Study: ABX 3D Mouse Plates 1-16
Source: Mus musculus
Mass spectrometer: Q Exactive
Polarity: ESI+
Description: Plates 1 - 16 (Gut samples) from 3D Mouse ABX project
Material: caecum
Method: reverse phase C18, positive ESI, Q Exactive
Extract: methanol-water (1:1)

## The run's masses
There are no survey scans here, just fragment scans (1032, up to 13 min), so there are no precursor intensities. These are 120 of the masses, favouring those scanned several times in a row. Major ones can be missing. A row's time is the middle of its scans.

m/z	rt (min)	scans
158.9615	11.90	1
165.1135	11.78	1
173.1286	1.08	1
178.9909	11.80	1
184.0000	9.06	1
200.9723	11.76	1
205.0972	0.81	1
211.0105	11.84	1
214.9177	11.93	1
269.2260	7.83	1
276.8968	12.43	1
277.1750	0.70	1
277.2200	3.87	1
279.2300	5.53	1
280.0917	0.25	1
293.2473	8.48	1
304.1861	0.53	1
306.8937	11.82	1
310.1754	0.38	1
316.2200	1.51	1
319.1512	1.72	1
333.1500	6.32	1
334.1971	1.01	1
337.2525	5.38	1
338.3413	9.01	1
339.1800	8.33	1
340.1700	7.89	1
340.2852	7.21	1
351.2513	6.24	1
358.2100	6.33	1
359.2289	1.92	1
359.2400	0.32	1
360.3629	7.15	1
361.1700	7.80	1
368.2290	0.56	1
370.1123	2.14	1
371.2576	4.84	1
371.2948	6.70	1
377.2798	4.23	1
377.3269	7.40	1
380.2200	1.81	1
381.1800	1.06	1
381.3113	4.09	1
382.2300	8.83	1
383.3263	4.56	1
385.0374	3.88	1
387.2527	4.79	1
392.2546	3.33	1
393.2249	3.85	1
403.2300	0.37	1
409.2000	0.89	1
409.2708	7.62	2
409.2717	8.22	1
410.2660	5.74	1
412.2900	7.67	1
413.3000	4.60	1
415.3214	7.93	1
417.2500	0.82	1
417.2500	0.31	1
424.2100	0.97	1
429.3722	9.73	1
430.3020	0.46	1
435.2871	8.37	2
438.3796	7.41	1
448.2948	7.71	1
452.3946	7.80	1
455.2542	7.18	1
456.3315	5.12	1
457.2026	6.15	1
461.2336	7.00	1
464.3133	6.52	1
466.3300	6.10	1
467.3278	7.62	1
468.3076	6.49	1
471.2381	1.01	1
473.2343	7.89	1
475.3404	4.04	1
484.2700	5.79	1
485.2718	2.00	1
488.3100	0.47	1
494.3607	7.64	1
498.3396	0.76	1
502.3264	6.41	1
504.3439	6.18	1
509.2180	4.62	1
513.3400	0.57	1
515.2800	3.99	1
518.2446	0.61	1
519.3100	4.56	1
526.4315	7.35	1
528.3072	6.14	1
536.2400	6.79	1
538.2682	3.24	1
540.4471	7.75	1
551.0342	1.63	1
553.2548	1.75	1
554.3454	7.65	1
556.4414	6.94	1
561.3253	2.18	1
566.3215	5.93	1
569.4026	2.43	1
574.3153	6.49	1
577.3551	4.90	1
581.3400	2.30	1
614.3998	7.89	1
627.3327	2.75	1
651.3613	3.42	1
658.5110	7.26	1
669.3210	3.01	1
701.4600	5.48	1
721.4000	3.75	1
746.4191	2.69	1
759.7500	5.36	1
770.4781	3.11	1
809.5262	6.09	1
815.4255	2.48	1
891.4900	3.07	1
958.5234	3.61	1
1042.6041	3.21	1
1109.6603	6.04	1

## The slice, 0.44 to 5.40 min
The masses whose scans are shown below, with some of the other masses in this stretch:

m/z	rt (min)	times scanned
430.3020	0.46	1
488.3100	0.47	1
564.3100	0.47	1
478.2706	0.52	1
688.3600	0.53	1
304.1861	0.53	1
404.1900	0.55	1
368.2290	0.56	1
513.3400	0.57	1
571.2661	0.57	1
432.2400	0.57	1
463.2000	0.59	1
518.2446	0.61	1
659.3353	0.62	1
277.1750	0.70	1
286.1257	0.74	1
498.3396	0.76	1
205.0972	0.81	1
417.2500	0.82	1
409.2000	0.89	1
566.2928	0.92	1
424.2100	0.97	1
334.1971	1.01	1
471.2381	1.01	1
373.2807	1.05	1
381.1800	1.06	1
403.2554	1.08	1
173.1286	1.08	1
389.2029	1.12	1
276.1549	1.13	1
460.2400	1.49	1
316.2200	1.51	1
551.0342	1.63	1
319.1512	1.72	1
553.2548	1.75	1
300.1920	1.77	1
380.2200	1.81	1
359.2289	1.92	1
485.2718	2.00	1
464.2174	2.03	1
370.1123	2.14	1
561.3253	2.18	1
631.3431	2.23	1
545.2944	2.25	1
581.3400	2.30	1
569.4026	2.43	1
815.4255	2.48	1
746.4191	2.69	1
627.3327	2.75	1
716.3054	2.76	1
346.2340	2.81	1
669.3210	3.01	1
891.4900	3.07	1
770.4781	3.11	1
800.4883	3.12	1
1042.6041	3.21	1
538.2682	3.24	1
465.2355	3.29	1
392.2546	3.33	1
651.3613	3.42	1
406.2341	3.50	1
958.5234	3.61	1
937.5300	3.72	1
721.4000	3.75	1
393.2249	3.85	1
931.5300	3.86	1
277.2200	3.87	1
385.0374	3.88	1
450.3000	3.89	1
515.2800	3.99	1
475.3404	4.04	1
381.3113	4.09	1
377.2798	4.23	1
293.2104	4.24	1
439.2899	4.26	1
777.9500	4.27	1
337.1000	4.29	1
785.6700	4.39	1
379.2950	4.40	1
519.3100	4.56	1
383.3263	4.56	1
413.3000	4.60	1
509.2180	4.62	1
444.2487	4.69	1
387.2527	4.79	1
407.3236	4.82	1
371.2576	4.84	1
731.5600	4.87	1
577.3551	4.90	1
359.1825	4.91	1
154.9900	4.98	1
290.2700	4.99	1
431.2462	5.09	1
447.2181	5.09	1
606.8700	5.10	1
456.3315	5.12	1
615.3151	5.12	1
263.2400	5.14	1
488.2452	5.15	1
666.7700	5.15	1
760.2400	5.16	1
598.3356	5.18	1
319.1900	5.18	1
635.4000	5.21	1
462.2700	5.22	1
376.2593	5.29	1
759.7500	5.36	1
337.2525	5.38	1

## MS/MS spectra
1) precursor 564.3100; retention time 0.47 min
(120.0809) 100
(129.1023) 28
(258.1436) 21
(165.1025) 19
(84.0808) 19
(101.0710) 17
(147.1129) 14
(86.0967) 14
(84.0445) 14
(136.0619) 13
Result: C24H43N7NaO7+; most likely C24H43N7O7 as [M+Na]+. No structure assigned. This ion alone may not settle the call. Confidence 0.82.
Peak formulas, by exact mass:
- 84.0445 C4H6NO+
- 84.0808 C5H10N+
- 86.0967 C5H12N+
- 101.0710 C4H9N2O+
- 120.0809 C8H10N+
- 129.1023 C6H13N2O+
- 136.0619 C5H6N5+
- 147.1129 C6H15N2O2+
- 165.1025 C9H13N2O+

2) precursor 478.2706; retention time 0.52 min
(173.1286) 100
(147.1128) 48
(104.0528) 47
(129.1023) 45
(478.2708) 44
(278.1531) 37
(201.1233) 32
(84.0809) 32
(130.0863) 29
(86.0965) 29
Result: C20H40N5O6S+; most likely C20H39N5O6S as [M+H]+. No structure assigned. Confidence 0.85. Likely class: Polypeptides.
Chance of each structure for C20H39N5O6S [M+H]+:
- CCC(C)C(NC(=O)C(N)CO)C(=O)NC(CCSC)C(=O)NC(CCCCN)C(=O)O (in silico): 0.06
- CSCCC(NC(=O)C(CC(C)C)NC(=O)C(N)CO)C(=O)NC(CCCCN)C(=O)O (in silico): 0.04
- something else: 0.90
Peak formulas, by exact mass:
- 84.0809 C5H10N+
- 86.0965 C5H12N+
- 104.0528 C4H10NS+
- 129.1023 C6H13N2O+
- 130.0863 C6H12NO2+
- 147.1128 C6H15N2O2+
- 173.1286 C8H17N2O2+
- 201.1233 C9H17N2O3+
- 278.1531 C11H24N3O3S+
- 478.2708 C20H40N5O6S+ precursor

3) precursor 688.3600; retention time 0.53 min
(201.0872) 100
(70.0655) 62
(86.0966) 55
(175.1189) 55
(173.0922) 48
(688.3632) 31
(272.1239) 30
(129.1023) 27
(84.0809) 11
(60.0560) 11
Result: Small ions: 173.0922 C7H13N2O3+, 129.1023 C6H13N2O+, 86.0966 C5H12N+, 84.0809 C5H10N+, 70.0655 C4H8N+. Often a marker: 86.0966 (leucine or isoleucine immonium), 70.0655 (proline immonium); isomers are possible.

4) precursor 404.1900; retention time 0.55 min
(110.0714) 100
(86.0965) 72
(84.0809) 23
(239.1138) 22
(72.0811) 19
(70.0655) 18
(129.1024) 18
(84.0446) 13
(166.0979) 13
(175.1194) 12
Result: Small ions: 166.0979 C8H12N3O+, 129.1024 C6H13N2O+, 110.0714 C5H8N3+, 86.0965 C5H12N+, 84.0809 C5H10N+, 84.0446 C4H6NO+, 72.0811 C4H10N+, 70.0655 C4H8N+. Often a marker: 110.0714 (histidine immonium), 86.0965 (leucine or isoleucine immonium), 84.0809 (lysine or pipecolate immonium); isomers are possible. Formula candidates: C17H27N5NaO5+, score 0.17.

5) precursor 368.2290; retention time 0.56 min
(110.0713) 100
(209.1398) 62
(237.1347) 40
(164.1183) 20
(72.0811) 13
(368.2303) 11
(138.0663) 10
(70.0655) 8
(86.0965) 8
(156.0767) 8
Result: C17H30N5O4+; most likely C17H29N5O4 as [M+H]+. No structure assigned. Confidence 1.00.
Chance of each structure for C17H29N5O4 [M+H]+:
- CCC(C)C(NC(=O)C(NC(=O)C(N)Cc1cnc[nH]1)C(C)C)C(=O)O: 0.17
- CC(C)CC(NC(=O)C(NC(=O)C(N)Cc1cnc[nH]1)C(C)C)C(=O)O: 0.06
- something else: 0.77
Peak formulas, by exact mass:
- 70.0655 C4H8N+
- 72.0811 C4H10N+
- 86.0965 C5H12N+
- 110.0713 C5H8N3+
- 138.0663 C6H8N3O+
- 156.0767 C6H10N3O2+
- 164.1183 C9H14N3+
- 209.1398 C10H17N4O+
- 237.1347 C11H17N4O2+
- 368.2303 C17H30N5O4+ precursor

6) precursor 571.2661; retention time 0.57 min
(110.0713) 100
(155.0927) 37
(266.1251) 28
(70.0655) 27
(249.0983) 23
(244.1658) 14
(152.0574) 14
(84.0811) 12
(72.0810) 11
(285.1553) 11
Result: Likely CSCCC(NC(=O)C(NC(=O)CNC(=O)C(CCC(N)=O)NC(=O)C(N)Cc1cnc[nH]1)C(C)C)C(=O)O or a close isomer (C23H38N8O7S, [M+H]+). Confidence 0.72. Likely class: Polypeptides.
Peak formulas, by exact mass:
- 70.0655 C4H8N+
- 72.0810 C4H10N+
- 84.0811 C5H10N+
- 110.0713 C5H8N3+
- 152.0574 C5H6N5O+
- 155.0927 C6H11N4O+
- 244.1658 C11H22N3O3+
- 249.0983 C11H13N4O3+
- 266.1251 C11H16N5O3+
- 285.1553 C12H21N4O4+

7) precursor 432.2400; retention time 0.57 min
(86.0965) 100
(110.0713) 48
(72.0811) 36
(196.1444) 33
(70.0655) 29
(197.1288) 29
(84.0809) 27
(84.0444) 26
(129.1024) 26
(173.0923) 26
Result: Small ions: 173.0923 C7H13N2O3+, 129.1024 C6H13N2O+, 110.0713 C5H8N3+, 86.0965 C5H12N+, 84.0809 C5H10N+, 84.0444 C4H6NO+, 72.0811 C4H10N+, 70.0655 C4H8N+. Often a marker: 110.0713 (histidine immonium), 86.0965 (leucine or isoleucine immonium), 84.0809 (lysine or pipecolate immonium); isomers are possible.

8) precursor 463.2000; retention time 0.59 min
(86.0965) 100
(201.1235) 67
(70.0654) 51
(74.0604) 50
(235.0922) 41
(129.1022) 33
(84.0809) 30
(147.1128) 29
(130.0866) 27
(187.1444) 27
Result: Small ions: 147.1128 C6H15N2O2+, 130.0866 C6H12NO2+, 129.1022 C6H13N2O+, 86.0965 C5H12N+, 84.0809 C5H10N+, 74.0604 C3H8NO+, 70.0654 C4H8N+. Often a marker: 86.0965 (leucine or isoleucine immonium), 84.0809 (lysine or pipecolate immonium), 70.0654 (proline immonium); isomers are possible. Formula candidates: C22H31N4O5S+, score 0.42.

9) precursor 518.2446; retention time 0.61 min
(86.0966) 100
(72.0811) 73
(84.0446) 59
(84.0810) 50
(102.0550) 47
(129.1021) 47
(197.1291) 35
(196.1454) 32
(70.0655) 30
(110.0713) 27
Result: Best ion formula, uncertain: C21H36N5O10+. This scan alone may not settle the call. Confidence 0.73.
Peak formulas, by exact mass:
- 70.0655 C4H8N+
- 72.0811 C4H10N+
- 84.0446 C4H6NO+
- 84.0810 C5H10N+
- 86.0966 C5H12N+
- 102.0550 C4H8NO2+
- 110.0713 C5H8N3+
- 129.1021 C6H13N2O+
- 196.1454 C10H18N3O+
- 197.1291 C10H17N2O2+

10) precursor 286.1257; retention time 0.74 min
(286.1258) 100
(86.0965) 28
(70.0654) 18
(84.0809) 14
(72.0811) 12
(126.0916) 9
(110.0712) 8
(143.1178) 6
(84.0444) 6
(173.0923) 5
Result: The ion is C11H21NNaO6+. This ion alone may not settle the call. Confidence 0.94.
Peak formulas, by exact mass:
- 70.0654 C4H8N+
- 72.0811 C4H10N+
- 84.0444 C4H6NO+
- 84.0809 C5H10N+
- 86.0965 C5H12N+
- 126.0916 C7H12NO+
- 286.1258 C11H21NNaO6+ precursor

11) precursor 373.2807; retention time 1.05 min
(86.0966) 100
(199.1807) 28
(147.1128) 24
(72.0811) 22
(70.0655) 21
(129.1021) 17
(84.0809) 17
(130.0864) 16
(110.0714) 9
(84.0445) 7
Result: C18H37N4O4+; most likely C18H36N4O4 as [M+H]+. No structure assigned. Confidence 0.94.
Peak formulas, by exact mass:
- 70.0655 C4H8N+
- 72.0811 C4H10N+
- 84.0445 C4H6NO+
- 84.0809 C5H10N+
- 86.0966 C5H12N+
- 110.0714 C5H8N3+
- 129.1021 C6H13N2O+
- 130.0864 C6H12NO2+
- 147.1128 C6H15N2O2+
- 199.1807 C11H23N2O+

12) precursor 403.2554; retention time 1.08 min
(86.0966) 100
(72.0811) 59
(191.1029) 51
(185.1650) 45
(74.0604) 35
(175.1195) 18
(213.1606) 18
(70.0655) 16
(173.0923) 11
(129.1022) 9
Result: C18H35N4O6+; most likely C18H34N4O6 as [M+H]+. No structure assigned. Confidence 0.99. Likely class: Polypeptides.
Peak formulas, by exact mass:
- 70.0655 C4H8N+
- 72.0811 C4H10N+
- 74.0604 C3H8NO+
- 86.0966 C5H12N+
- 129.1022 C6H13N2O+
- 173.0923 C7H13N2O3+
- 175.1195 C6H15N4O2+
- 185.1650 C10H21N2O+
- 191.1029 C7H15N2O4+
- 213.1606 C11H21N2O2+

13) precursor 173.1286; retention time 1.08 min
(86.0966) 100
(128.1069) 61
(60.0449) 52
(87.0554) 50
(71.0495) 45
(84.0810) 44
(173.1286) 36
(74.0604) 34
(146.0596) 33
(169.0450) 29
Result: The ion is C8H17N2O2+. Confidence 0.95.
Peak formulas, by exact mass:
- 60.0449 C2H6NO+
- 71.0495 C4H7O+
- 74.0604 C3H8NO+ loss of C5H9NO
- 84.0810 C5H10N+ loss of C3H7NO2
- 86.0966 C5H12N+ loss of C3H5NO2
- 87.0554 C3H7N2O+ loss of C5H10O
- 128.1069 C7H14NO+ loss of CH3NO
- 173.1286 C8H17N2O2+ precursor

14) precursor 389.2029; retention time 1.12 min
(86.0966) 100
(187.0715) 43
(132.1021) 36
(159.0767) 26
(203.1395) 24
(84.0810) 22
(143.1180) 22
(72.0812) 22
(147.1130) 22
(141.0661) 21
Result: C16H29N4O7+; most likely C16H28N4O7 as [M+H]+. No structure assigned. Confidence 0.96.
Peak formulas, by exact mass:
- 72.0812 C4H10N+
- 84.0810 C5H10N+
- 86.0966 C5H12N+
- 132.1021 C6H14NO2+
- 141.0661 C6H9N2O2+
- 143.1180 C7H15N2O+
- 147.1130 C6H15N2O2+
- 159.0767 C6H11N2O3+
- 187.0715 C7H11N2O4+
- 203.1395 C9H19N2O3+

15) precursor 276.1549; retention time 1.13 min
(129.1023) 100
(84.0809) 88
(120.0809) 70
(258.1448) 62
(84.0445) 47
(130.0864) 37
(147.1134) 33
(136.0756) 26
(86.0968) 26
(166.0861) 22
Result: C11H22N3O5+; most likely C11H21N3O5 as [M+H]+. No structure assigned. Confidence 0.95.
Chance of each structure for C11H21N3O5 [M+H]+:
- H-Glu-Lys-OH, NCCCCC(NC(=O)C(N)CCC(=O)O)C(=O)O: 0.47
- gamma-Glutamyllysine, NCCCCC(NC(=O)CCC(N)C(=O)O)C(=O)O: 0.09
- lysylglutamic acid, NCCCCC(N)C(=O)NC(CCC(=O)O)C(=O)O: 0.05
- something else: 0.39
Peak formulas, by exact mass:
- 84.0445 C4H6NO+
- 84.0809 C5H10N+
- 86.0968 C5H12N+
- 120.0809 C8H10N+
- 129.1023 C6H13N2O+
- 130.0864 C6H12NO2+
- 136.0756 C8H10NO+
- 147.1134 C6H15N2O2+
- 166.0861 C9H12NO2+
- 258.1448 C11H20N3O4+ loss of H2O

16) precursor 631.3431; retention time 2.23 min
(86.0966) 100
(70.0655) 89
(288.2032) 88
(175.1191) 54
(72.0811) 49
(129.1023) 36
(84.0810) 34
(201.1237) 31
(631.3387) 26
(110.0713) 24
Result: Best ion formula, uncertain: C26H47N8O10+. Confidence 0.88.
Peak formulas, by exact mass:
- 70.0655 C4H8N+
- 72.0811 C4H10N+
- 84.0810 C5H10N+
- 86.0966 C5H12N+
- 110.0713 C5H8N3+
- 129.1023 C6H13N2O+
- 175.1191 C6H15N4O2+
- 201.1237 C9H17N2O3+
- 288.2032 C12H26N5O3+
- 631.3387 C26H47N8O10+ precursor

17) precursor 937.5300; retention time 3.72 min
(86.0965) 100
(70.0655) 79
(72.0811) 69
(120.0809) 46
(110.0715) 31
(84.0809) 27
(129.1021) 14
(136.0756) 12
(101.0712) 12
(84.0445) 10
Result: Small ions: 136.0756 C8H10NO+, 129.1021 C6H13N2O+, 120.0809 C8H10N+, 110.0715 C5H8N3+, 101.0712 C4H9N2O+, 86.0965 C5H12N+, 84.0809 C5H10N+, 84.0445 C4H6NO+, 72.0811 C4H10N+, 70.0655 C4H8N+. Often a marker: 120.0809 (phenylalanine immonium), 110.0715 (histidine immonium), 86.0965 (leucine or isoleucine immonium); isomers are possible.

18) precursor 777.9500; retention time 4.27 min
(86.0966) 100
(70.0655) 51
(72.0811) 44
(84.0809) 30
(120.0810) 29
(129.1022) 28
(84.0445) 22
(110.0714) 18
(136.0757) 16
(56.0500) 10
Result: Small ions: 136.0757 C8H10NO+, 129.1022 C6H13N2O+, 120.0810 C8H10N+, 110.0714 C5H8N3+, 86.0966 C5H12N+, 84.0809 C5H10N+, 84.0445 C4H6NO+, 72.0811 C4H10N+, 70.0655 C4H8N+, 56.0500 C3H6N+. Often a marker: 136.0757 (tyrosine immonium), 120.0810 (phenylalanine immonium), 110.0714 (histidine immonium); isomers are possible.

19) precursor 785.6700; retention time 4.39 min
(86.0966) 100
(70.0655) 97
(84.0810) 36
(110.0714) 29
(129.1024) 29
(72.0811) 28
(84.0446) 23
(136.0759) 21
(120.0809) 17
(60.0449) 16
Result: Small ions: 136.0759 C8H10NO+, 129.1024 C6H13N2O+, 120.0809 C8H10N+, 110.0714 C5H8N3+, 86.0966 C5H12N+, 84.0810 C5H10N+, 84.0446 C4H6NO+, 72.0811 C4H10N+, 70.0655 C4H8N+, 60.0449 C2H6NO+. Often a marker: 136.0759 (tyrosine immonium), 120.0809 (phenylalanine immonium), 110.0714 (histidine immonium); isomers are possible.

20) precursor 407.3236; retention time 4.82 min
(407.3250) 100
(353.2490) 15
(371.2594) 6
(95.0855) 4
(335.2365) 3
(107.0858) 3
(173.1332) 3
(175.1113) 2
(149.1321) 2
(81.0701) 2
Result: Small ions: 173.1332 C13H17+, 149.1321 C11H17+, 107.0858 C8H11+, 95.0855 C7H11+, 81.0701 C6H9+.

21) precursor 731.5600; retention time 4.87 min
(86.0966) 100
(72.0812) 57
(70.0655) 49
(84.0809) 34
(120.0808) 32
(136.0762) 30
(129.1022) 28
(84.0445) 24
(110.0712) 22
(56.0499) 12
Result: Small ions: 136.0762 C8H10NO+, 129.1022 C6H13N2O+, 120.0808 C8H10N+, 110.0712 C5H8N3+, 86.0966 C5H12N+, 84.0809 C5H10N+, 84.0445 C4H6NO+, 72.0812 C4H10N+, 70.0655 C4H8N+, 56.0499 C3H6N+. Often a marker: 136.0762 (tyrosine immonium), 120.0808 (phenylalanine immonium), 110.0712 (histidine immonium); isomers are possible.

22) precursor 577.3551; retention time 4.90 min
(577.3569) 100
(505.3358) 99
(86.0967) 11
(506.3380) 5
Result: Small ions: 86.0967 C5H12N+.

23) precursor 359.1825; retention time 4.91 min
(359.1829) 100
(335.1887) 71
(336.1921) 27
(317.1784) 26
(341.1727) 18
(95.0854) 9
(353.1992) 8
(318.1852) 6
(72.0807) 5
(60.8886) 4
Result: Best ion formula, uncertain: C19H28NaO5+.

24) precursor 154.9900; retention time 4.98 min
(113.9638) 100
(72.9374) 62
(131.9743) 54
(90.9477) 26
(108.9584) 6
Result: Likely inorganic or metal-containing ion. Confidence 0.80.

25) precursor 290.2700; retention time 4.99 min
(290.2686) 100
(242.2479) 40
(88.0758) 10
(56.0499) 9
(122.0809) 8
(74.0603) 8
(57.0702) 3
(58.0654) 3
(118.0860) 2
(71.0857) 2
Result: C16H36NO3+; most likely C16H35NO3 as [M+H]+. No structure assigned. Confidence 0.89. Likely class: Organonitrogen compounds.
Chance of each structure for C16H35NO3 [M+H]+:
- N,N-bis(2-hydroxyethyl)dodecan-1-amine oxide, CCCCCCCCCCCC[N+]([O-])(CCO)CCO: 0.49
- something else: 0.51
Peak formulas, by exact mass:
- 56.0499 C3H6N+
- 57.0702 C4H9+
- 58.0654 C3H8N+
- 71.0857 C5H11+
- 74.0603 C3H8NO+
- 88.0758 C4H10NO+
- 118.0860 C5H12NO2+
- 122.0809 C4H12NO3+
- 242.2479 C15H32NO+ loss of CH4O2
- 290.2686 C16H36NO3+ precursor

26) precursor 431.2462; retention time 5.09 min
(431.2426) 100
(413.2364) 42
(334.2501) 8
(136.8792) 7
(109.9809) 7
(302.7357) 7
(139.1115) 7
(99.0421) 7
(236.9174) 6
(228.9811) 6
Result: Neutral losses: H2O to 413.2364. Small ions: 139.1115 C9H15O+.

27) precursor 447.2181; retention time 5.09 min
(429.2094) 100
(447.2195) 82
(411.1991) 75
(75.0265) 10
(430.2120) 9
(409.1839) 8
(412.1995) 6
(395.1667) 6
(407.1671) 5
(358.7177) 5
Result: Neutral losses: H2O to 429.2094. Formula candidates: C19H36NaO10+, score 0.39; C25H35O5S+, score 0.31.

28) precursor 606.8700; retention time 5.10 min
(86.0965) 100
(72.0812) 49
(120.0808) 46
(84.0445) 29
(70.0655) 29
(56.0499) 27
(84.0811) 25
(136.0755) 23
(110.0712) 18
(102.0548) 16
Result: Small ions: 136.0755 C8H10NO+, 120.0808 C8H10N+, 110.0712 C5H8N3+, 102.0548 C4H8NO2+, 86.0965 C5H12N+, 84.0811 C5H10N+, 84.0445 C4H6NO+, 72.0812 C4H10N+, 70.0655 C4H8N+, 56.0499 C3H6N+. Often a marker: 136.0755 (tyrosine immonium), 120.0808 (phenylalanine immonium), 110.0712 (histidine immonium); isomers are possible.

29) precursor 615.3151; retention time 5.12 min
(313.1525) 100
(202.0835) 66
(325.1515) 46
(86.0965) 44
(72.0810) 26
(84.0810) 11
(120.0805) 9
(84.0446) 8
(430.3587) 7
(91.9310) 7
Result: [M+Na]+ of C33H44N4O6; best candidate, uncertain: Urobilinogen, CCC1=C(C)C(Cc2[nH]c(Cc3[nH]c(CC4NC(=O)C(C)=C4CC)c(C)c3CCC(=O)O)c(CCC(=O)O)c2C)NC1=O. Confidence 0.55. Likely class: Tetrapyrroles and derivatives.
Chance of each structure for C33H44N4O6 [M+Na]+:
- Urobilinogen, CCC1=C(C)C(Cc2[nH]c(Cc3[nH]c(CC4NC(=O)C(C)=C4CC)c(C)c3CCC(=O)O)c(CCC(=O)O)c2C)NC1=O: 0.55
- CCC1=C(C)C(Cc2[nH]c(Cc3[nH]c(CC4NC(=O)C(CC)=C4C)c(C)c3CCC(=O)O)c(CCC(=O)O)c2C)NC1=O: 0.10
- something else: 0.35
Peak formulas, by exact mass:
- 72.0810 C4H10N+
- 84.0446 C4H6NO+
- 84.0810 C5H10N+
- 86.0965 C5H12N+
- 120.0805 C8H10N+
- 202.0835 C10H13NNaO2+
- 313.1525 C16H22N2NaO3+

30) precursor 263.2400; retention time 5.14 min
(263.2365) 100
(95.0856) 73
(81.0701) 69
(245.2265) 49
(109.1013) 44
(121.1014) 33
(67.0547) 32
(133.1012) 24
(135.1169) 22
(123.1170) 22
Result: No annotation.

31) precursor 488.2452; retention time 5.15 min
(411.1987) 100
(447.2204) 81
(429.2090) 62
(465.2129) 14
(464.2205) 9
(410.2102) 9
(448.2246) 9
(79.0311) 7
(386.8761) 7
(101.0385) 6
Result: Small ions: 101.0385 C8H5+. Formula candidates: C27H38NO5S+, score 0.09.

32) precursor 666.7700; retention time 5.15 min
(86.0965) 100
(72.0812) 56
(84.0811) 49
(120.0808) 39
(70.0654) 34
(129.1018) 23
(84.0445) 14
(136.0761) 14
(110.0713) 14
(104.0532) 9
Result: Small ions: 136.0761 C8H10NO+, 120.0808 C8H10N+, 110.0713 C5H8N3+, 86.0965 C5H12N+, 84.0811 C5H10N+, 84.0445 C4H6NO+, 72.0812 C4H10N+, 70.0654 C4H8N+. Often a marker: 120.0808 (phenylalanine immonium), 86.0965 (leucine or isoleucine immonium), 84.0811 (lysine or pipecolate immonium); isomers are possible.

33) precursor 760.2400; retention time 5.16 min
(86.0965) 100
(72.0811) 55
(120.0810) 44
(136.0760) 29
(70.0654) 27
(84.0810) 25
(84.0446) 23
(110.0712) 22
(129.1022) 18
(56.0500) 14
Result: Small ions: 136.0760 C8H10NO+, 129.1022 C6H13N2O+, 120.0810 C8H10N+, 110.0712 C5H8N3+, 86.0965 C5H12N+, 84.0810 C5H10N+, 84.0446 C4H6NO+, 72.0811 C4H10N+, 70.0654 C4H8N+, 56.0500 C3H6N+. Often a marker: 136.0760 (tyrosine immonium), 120.0810 (phenylalanine immonium), 110.0712 (histidine immonium); isomers are possible.

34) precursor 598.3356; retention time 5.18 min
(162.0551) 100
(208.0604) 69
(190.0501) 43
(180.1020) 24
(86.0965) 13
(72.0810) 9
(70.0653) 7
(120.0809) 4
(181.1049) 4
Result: Small ions: 86.0965 C5H12N+, 72.0810 C4H10N+, 70.0653 C4H8N+.

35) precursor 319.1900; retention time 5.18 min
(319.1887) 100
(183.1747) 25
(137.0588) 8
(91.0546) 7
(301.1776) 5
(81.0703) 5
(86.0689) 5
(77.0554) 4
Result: Best ion formula, uncertain: C19H27O4+. Confidence 0.89.
Chance of each structure for C19H26O4 [M+H]+:
- 4-Methoxyestriol, COc1c(O)ccc2c1CCC1C2CCC2(C)C(O)C(O)CC12: 0.11
- 2-Methoxyestriol, COc1cc2c(cc1O)CCC1C2CCC2(C)C(O)C(O)CC12: 0.08
- 3,4,17-trihydroxy-9,10-seconandrost-1,3,5(10)-triene-9-one, Cc1ccc(O)c(O)c1CCC1C(=O)CCC2(C)C(O)CCC12: 0.05
- something else: 0.76
Peak formulas, by exact mass:
- 81.0703 C6H9+
- 91.0546 C7H7+
- 183.1747 C12H23O+
- 319.1887 C19H27O4+ precursor

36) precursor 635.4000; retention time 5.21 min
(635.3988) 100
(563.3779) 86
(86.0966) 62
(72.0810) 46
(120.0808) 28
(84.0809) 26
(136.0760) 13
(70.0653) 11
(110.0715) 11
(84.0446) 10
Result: Small ions: 136.0760 C8H10NO+, 120.0808 C8H10N+, 110.0715 C5H8N3+, 86.0966 C5H12N+, 84.0809 C5H10N+, 84.0446 C4H6NO+, 72.0810 C4H10N+, 70.0653 C4H8N+. Often a marker: 136.0760 (tyrosine immonium), 120.0808 (phenylalanine immonium), 86.0966 (leucine or isoleucine immonium); isomers are possible.

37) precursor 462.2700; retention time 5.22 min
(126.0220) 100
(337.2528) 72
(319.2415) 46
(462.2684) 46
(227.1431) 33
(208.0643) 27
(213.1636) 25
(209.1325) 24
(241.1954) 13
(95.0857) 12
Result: Small ions: 95.0857 C7H11+.

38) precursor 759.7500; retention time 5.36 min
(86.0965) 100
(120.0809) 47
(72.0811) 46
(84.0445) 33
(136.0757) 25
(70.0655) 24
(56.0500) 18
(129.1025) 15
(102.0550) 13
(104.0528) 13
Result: Small ions: 136.0757 C8H10NO+, 129.1025 C6H13N2O+, 120.0809 C8H10N+, 102.0550 C4H8NO2+, 86.0965 C5H12N+, 84.0445 C4H6NO+, 72.0811 C4H10N+, 70.0655 C4H8N+, 56.0500 C3H6N+. Often a marker: 136.0757 (tyrosine immonium), 120.0809 (phenylalanine immonium), 86.0965 (leucine or isoleucine immonium); isomers are possible. Formula candidates: C53H95N2+, score 0.15.

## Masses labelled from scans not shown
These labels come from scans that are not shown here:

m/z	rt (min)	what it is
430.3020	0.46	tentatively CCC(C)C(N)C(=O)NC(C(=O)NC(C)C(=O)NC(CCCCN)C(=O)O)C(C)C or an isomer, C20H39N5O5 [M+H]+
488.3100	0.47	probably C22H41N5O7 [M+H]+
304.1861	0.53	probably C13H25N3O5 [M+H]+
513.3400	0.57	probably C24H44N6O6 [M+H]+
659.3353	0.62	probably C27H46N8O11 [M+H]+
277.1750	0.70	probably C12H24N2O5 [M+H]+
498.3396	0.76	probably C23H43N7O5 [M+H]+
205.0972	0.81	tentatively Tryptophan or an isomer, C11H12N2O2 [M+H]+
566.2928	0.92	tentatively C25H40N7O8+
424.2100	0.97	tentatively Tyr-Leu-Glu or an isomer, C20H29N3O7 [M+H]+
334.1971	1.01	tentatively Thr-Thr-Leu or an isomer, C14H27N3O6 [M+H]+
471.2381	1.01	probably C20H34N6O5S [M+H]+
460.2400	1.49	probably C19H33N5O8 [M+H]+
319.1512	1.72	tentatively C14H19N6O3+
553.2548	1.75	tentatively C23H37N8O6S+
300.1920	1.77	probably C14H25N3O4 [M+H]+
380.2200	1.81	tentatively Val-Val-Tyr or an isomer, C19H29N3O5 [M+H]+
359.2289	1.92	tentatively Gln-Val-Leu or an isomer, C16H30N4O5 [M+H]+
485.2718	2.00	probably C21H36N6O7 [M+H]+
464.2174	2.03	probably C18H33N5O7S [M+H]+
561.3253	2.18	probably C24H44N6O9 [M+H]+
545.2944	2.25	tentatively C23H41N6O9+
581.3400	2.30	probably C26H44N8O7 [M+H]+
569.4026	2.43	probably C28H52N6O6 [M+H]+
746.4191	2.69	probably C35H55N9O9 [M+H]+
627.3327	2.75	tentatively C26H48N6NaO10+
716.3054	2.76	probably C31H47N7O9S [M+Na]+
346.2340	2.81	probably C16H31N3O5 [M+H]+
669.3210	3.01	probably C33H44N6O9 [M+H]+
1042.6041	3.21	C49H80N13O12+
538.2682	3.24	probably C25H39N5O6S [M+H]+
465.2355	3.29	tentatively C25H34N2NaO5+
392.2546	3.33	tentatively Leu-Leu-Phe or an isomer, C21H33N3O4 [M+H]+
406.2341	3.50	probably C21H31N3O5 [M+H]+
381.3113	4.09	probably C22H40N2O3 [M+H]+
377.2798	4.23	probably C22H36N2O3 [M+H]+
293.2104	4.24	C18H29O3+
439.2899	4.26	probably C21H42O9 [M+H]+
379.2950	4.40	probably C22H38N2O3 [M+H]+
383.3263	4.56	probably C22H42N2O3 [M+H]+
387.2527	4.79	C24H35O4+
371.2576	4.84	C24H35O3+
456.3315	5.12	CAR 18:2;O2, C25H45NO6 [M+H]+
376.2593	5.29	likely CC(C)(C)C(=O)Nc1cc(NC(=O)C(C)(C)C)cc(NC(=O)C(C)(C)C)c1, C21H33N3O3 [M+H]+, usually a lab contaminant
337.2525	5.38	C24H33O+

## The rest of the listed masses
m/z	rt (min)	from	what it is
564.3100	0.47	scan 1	probably C24H43N7O7 [M+Na]+
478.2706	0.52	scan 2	probably C20H39N5O6S [M+H]+
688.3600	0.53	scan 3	unknown
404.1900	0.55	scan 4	unknown
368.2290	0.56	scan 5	probably C17H29N5O4 [M+H]+
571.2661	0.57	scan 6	likely CSCCC(NC(=O)C(NC(=O)CNC(=O)C(CCC(N)=O)NC(=O)C(N)Cc1cnc[nH]1)C(C)C)C(=O)O or an isomer, C23H38N8O7S [M+H]+
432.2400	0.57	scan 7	unknown
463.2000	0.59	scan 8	unknown
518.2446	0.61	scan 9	tentatively C21H36N5O10+
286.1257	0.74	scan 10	probably C11H21NNaO6+
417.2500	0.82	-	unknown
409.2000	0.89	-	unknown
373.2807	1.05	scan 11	probably C18H36N4O4 [M+H]+
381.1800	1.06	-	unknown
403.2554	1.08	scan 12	probably C18H34N4O6 [M+H]+
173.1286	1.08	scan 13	C8H17N2O2+
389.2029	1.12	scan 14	probably C16H28N4O7 [M+H]+
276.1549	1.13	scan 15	probably C11H21N3O5 [M+H]+
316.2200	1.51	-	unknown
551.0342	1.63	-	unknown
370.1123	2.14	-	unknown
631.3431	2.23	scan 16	tentatively C26H47N8O10+
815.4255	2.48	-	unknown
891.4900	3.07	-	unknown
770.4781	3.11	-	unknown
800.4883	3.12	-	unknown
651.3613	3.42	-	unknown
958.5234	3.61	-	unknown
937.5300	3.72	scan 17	unknown
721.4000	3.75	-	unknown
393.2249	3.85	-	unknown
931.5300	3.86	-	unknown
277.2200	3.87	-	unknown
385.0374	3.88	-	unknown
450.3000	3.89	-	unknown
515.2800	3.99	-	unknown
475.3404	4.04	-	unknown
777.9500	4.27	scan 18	unknown
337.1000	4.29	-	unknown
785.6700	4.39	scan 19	unknown
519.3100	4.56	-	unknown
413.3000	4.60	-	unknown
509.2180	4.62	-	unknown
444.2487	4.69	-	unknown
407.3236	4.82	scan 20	unknown
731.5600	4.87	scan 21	unknown
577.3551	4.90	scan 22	unknown
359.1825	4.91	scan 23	tentatively C19H28NaO5+
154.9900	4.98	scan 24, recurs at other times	probably an inorganic or metal-containing ion (perhaps background, or a peak's tail)
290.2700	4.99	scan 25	probably C16H35NO3 [M+H]+
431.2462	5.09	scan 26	unknown
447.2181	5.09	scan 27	unknown
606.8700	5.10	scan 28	unknown
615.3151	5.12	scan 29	tentatively Urobilinogen, C33H44N4O6 [M+Na]+
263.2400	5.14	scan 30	unknown
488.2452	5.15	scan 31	unknown
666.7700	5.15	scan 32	unknown
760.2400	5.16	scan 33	unknown
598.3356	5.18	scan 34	unknown
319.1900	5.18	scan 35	tentatively C19H27O4+
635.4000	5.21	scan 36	unknown
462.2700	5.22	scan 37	unknown
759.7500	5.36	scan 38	unknown